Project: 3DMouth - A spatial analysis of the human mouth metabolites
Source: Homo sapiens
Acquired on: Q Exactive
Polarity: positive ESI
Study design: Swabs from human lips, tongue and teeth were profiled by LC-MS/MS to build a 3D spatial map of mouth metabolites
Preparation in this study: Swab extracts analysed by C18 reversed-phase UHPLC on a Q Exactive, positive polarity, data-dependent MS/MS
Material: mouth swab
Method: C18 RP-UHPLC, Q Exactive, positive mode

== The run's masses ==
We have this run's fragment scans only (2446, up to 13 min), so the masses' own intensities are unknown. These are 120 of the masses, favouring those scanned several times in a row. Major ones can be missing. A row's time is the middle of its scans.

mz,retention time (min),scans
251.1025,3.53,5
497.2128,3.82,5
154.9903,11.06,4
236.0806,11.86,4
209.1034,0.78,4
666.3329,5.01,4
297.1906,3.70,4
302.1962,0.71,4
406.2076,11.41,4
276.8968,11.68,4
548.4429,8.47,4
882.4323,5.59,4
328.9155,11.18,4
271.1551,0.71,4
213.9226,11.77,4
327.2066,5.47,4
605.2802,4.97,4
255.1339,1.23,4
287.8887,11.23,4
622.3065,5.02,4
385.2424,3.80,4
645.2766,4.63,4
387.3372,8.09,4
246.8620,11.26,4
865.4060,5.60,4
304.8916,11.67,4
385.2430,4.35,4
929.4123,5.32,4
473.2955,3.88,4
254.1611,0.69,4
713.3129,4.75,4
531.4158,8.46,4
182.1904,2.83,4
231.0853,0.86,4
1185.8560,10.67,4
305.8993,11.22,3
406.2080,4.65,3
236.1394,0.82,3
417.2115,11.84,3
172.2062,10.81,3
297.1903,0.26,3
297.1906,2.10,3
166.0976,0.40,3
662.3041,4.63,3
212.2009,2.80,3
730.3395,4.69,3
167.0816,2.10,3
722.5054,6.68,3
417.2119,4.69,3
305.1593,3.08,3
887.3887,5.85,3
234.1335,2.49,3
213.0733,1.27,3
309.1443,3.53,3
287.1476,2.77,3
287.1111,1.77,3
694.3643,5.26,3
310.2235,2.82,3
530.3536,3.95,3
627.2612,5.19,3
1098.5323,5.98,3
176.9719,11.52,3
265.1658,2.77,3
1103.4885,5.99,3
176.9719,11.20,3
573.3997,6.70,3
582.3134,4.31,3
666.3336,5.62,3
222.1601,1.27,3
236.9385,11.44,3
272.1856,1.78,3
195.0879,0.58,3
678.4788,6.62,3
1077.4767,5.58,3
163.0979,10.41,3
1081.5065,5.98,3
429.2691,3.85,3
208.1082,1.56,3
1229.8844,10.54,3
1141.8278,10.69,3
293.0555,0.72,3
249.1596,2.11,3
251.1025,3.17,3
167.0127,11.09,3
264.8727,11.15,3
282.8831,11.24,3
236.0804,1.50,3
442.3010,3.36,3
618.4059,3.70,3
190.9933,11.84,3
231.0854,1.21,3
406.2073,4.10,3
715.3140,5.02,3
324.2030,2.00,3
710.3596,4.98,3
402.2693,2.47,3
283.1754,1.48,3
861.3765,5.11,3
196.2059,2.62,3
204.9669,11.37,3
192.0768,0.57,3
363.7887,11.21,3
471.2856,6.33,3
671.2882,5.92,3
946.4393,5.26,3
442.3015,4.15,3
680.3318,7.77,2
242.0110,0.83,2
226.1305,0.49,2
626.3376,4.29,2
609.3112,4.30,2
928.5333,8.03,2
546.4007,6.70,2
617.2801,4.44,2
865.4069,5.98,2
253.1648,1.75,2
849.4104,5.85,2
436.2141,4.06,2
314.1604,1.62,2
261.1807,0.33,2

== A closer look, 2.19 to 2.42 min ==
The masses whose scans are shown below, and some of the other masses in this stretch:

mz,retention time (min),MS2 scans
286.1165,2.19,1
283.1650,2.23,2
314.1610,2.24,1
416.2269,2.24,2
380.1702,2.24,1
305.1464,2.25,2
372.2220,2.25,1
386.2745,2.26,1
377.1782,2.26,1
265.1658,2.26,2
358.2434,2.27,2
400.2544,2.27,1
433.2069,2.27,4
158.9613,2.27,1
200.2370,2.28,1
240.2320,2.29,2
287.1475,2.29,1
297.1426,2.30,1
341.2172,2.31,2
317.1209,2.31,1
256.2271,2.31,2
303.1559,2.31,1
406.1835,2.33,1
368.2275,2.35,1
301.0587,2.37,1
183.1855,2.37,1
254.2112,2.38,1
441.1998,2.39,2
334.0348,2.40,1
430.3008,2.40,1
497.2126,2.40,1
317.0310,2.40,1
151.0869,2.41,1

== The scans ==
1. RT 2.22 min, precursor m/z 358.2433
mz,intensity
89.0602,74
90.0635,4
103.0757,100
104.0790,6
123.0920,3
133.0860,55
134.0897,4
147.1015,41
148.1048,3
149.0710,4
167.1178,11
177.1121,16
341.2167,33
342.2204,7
[M+NH4]+ of C15H32O8, probably COCCOCCOCCOCCOCCOCCOCCO. (p = 0.76). Likely class: Organooxygen compounds.
Peaks: 89.0602 C4H9O2+ | 103.0757 C5H11O2+ (*CCOCCOC) | 147.1015 C7H15O3+ (*CCOCCOCCOC) | 177.1121 C8H17O4+ | 341.2167 C15H33O8+ (loss of NH3)
Ranked candidates for C15H32O8 [M+NH4]+: COCCOCCOCCOCCOCCOCCOCCO, p=76% | not listed, p=24%

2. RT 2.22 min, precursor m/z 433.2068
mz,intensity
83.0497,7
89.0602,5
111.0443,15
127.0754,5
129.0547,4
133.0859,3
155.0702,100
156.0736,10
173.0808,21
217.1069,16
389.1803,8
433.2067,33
[M+H]+ of C20H32O10; best candidate, uncertain: 1,4,7,14,17,20-hexaoxacyclohexacosane-8,13,21,26-tetrone, O=C1CCCCC(=O)OCCOCCOC(=O)CCCCC(=O)OCCOCCO1. (p = 0.67). Likely class: Carboxylic acids and derivatives.
Peaks: 83.0497 C5H7O+ | 89.0602 C4H9O2+ | 111.0443 C6H7O2+ | 127.0754 C7H11O2+ | 129.0547 C6H9O3+ | 389.1803 C18H29O9+ (loss of C2H4O) | 433.2067 precursor
Ranked candidates for C20H32O10 [M+H]+: 1,4,7,14,17,20-hexaoxacyclohexacosane-8,13,21,26-tetrone, O=C1CCCCC(=O)OCCOCCOC(=O)CCCCC(=O)OCCOCCO1, p=67% | not listed, p=33%

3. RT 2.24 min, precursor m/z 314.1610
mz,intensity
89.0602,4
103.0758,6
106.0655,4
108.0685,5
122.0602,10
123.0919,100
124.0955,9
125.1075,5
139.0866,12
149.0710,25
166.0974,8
Best ion formula, uncertain: C16H20N5O2+. (p = 0.75).
Peaks: 103.0758 C5H11O2+ | 106.0655 C7H8N+ | 122.0602 C7H8NO+ | 123.0919 C7H11N2+ | 125.1075 C7H13N2+ | 139.0866 C7H11N2O+ | 149.0710 C8H9N2O+ | 166.0974 C8H12N3O+

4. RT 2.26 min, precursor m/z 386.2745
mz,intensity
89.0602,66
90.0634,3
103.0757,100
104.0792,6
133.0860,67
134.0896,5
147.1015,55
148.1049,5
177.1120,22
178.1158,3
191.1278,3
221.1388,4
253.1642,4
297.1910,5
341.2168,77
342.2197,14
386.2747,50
Best ion formula, uncertain: C17H40NO8+. (p = 0.59).
Peaks: 89.0602 C4H9O2+ | 103.0757 C5H11O2+ | 147.1015 C7H15O3+ | 177.1120 C8H17O4+ | 297.1910 C13H29O7+ (loss of C4H11NO) | 341.2168 C15H33O8+ (loss of C2H7N) | 386.2747 precursor

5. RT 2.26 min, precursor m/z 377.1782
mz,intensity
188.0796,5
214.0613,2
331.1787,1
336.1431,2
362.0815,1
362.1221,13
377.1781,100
Ion formula C15H30NaO9+; adduct and structure open. Another ion of the same compound would help confirm this.

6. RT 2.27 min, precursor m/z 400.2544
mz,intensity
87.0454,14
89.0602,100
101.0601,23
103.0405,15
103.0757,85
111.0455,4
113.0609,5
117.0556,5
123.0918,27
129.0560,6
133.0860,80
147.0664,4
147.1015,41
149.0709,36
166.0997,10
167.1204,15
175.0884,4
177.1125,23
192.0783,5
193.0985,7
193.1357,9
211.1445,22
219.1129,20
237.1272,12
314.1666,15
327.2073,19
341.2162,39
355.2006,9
C17H38NO9+; most likely C17H34O9 as [M+NH4]+. No structure assigned. A better scan would help confirm this. (p = 0.75).
Peaks: 87.0454 C4H7O2+ | 89.0602 C4H9O2+ | 101.0601 C5H9O2+ | 103.0405 C4H7O3+ | 103.0757 C5H11O2+ | 111.0455 C6H7O2+ | 113.0609 C6H9O2+ | 117.0556 C5H9O3+ | 129.0560 C6H9O3+ | 147.1015 C7H15O3+ | 177.1125 C8H17O4+ | 341.2162 C15H33O8+ (loss of C2H5NO) | 355.2006 C15H31O9+ (loss of C2H7N)

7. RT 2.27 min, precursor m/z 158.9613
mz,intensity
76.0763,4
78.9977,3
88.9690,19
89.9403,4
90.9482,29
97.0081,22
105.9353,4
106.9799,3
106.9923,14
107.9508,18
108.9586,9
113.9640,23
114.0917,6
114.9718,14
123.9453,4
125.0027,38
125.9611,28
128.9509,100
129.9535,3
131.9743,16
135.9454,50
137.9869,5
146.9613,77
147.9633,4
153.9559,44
Likely salt cluster ion. (p = 0.80)

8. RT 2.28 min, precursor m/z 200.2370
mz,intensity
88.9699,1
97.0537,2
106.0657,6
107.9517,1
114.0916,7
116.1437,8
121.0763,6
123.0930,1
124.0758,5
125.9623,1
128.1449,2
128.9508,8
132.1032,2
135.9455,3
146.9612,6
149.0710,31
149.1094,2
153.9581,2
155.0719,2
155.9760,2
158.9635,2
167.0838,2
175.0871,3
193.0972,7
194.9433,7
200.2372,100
Best ion formula, uncertain: C13H30N+. A better scan would help confirm this.

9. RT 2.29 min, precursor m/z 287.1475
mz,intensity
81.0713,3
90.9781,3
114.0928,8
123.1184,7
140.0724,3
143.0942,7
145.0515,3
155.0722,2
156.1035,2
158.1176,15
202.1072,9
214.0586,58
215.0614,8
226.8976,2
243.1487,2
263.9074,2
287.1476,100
Best ion formula, uncertain: C13H20N4NaO2+. Another ion of the same compound would help confirm this. (p = 0.68).
Peaks: 81.0713 C6H9+ | 90.9781 C3NaO2+ | 114.0928 C6H12NO+ | 123.1184 C9H15+ | 140.0724 C7H10NO2+ | 143.0942 C5H11N4O+ | 145.0515 C7H5N4+ | 158.1176 C8H16NO2+ | 214.0586 C9H9N3NaO2+ (loss of C4H11N) | 287.1476 precursor

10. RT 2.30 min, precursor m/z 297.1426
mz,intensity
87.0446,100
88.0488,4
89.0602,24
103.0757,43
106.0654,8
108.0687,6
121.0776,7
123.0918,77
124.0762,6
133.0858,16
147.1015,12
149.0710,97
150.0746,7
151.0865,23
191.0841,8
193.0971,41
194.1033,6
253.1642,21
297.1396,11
Losses from the precursor: C6H10O4 to 151.0865. Fragments with one fitting formula: 89.0602 C4H9O2+, 87.0446 C4H7O2+.

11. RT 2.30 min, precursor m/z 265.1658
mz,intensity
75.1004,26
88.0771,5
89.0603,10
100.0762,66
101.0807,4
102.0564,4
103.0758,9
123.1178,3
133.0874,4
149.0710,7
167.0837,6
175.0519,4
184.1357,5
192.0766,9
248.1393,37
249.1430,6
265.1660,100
C13H21N4O2+; most likely C13H20N4O2 as [M+H]+. No structure assigned. (p = 0.87).
Peaks: 88.0771 C4H10NO+ | 100.0762 C5H10NO+ | 102.0564 C4H8NO2+ | 103.0758 C5H11O2+ | 123.1178 C9H15+ | 149.0710 C8H9N2O+ | 167.0837 C8H11N2O2+ (loss of C5H10N2) | 184.1357 C10H18NO2+ (loss of C3H3N3) | 192.0766 C9H10N3O2+ (loss of C4H11N) | 248.1393 C13H18N3O2+ (loss of NH3) | 265.1660 precursor

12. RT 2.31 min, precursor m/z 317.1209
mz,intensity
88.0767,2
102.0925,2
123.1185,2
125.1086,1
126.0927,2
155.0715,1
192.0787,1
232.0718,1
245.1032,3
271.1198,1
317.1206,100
C12H22NaO8+; most likely C12H22O8 as [M+Na]+. No structure assigned. A better scan would help confirm this. (p = 0.73).
Peaks: 123.1185 C9H15+ | 245.1032 C11H17O6+ | 317.1206 precursor
Ranked candidates for C12H22O8 [M+Na]+: O=C(O)CCOCCOCCOCCOCCC(=O)O, p=30% | C=CC(=O)OCC(O)COCC(O)COCC(O)CO, p=5% | not listed, p=65%

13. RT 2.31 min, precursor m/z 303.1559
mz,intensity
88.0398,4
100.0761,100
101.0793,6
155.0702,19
Losses from the precursor: C8H13NO5 to 100.0761. Tentative formulas, best first: C13H23N2O6+ 0.32.

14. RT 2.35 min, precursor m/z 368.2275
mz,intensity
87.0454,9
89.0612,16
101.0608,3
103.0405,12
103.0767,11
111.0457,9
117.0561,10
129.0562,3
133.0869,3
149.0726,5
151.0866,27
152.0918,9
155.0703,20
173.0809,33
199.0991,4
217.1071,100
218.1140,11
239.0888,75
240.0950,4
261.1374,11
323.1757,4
Fragments with one fitting formula: 89.0612 C4H9O2+, 87.0454 C4H7O2+.

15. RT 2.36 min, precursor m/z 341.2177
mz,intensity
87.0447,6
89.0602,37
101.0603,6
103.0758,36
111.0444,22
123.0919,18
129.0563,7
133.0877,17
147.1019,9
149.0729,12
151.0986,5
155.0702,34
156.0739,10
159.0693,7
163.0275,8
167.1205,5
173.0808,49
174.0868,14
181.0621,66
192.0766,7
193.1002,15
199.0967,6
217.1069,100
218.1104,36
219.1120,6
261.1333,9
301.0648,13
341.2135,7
Best ion formula, uncertain: C15H33O8+. Some main peaks are unassigned, so the spectrum may be mixed.

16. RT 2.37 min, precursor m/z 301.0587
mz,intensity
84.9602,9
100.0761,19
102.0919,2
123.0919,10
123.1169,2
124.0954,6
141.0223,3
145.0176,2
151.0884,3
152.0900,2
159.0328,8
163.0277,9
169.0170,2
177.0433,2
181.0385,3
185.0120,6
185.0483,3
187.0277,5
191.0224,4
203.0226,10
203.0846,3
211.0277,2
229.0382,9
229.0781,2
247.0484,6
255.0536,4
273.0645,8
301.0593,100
Likely metal adduct ion. (p = 0.79)

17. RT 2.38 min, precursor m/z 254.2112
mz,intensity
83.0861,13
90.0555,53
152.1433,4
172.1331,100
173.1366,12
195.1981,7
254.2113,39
Best ion formula, uncertain: C15H28NO2+. (p = 0.55).
Peaks: 83.0861 C6H11+ | 90.0555 C3H8NO2+ | 152.1433 C10H18N+ | 172.1331 C9H18NO2+ (loss of C6H10) | 254.2113 precursor

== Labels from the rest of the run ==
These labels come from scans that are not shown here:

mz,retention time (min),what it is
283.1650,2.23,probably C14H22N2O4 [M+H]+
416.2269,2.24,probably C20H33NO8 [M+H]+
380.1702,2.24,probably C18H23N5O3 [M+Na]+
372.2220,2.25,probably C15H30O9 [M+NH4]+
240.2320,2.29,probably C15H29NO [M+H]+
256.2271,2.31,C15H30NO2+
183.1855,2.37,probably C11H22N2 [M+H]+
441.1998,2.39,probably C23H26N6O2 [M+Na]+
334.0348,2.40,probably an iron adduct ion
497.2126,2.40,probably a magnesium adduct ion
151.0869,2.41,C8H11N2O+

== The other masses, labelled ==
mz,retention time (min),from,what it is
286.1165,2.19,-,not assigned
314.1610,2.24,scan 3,tentatively C16H20N5O2+
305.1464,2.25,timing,probably [M+Na]+ of the molecule that gives 283.1650 (C14H22N2O4)
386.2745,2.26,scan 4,"tentatively C17H40NO8+, in a PEG-type series, so probably a contaminant"
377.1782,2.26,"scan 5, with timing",probably [M+Na]+ of the molecule that gives 372.2220 (C15H30O9)
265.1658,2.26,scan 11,probably C13H20N4O2 [M+H]+
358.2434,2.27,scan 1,"likely COCCOCCOCCOCCOCCOCCOCCO, C15H32O8 [M+NH4]+, usually a lab contaminant"
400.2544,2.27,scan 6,probably C17H34O9 [M+NH4]+
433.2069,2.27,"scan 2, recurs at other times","tentatively 1,4,7,14,17,20-hexaoxacyclohexacosane-8,13,21,26-tetrone, C20H32O10 [M+H]+, usually a lab contaminant (perhaps background, or a peak's tail)"
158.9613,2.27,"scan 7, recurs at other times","probably a salt cluster ion (perhaps background, or a peak's tail)"
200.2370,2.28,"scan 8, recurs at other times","tentatively C13H30N+ (perhaps background, or a peak's tail)"
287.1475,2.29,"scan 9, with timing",probably [M+Na]+ of the molecule that gives 265.1658 (C13H20N4O2)
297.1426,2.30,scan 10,not assigned
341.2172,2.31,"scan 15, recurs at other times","tentatively C15H33O8+ (the spectrum may be mixed) (perhaps background, or a peak's tail)"
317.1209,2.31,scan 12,probably C12H22O8 [M+Na]+
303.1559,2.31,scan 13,not assigned
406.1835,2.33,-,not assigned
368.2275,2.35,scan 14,not assigned
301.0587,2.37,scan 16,probably a metal adduct ion
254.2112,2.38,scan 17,tentatively C15H28NO2+
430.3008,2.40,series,"probably a PEG-type polymer or detergent, one of a series with steps of C2H4O"
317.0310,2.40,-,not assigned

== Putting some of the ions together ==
- At 2.23 min, 2 masses probably come from one molecule, C14H22N2O4: 283.1650 [M+H]+ and 305.1464 [M+Na]+.
- At 2.25 min, 2 masses probably come from one molecule, C15H30O9: 372.2220 [M+NH4]+ and 377.1782 [M+Na]+.
- At 2.26 min, 2 masses probably come from one molecule, C13H20N4O2: 265.1658 [M+H]+ and 287.1475 [M+Na]+.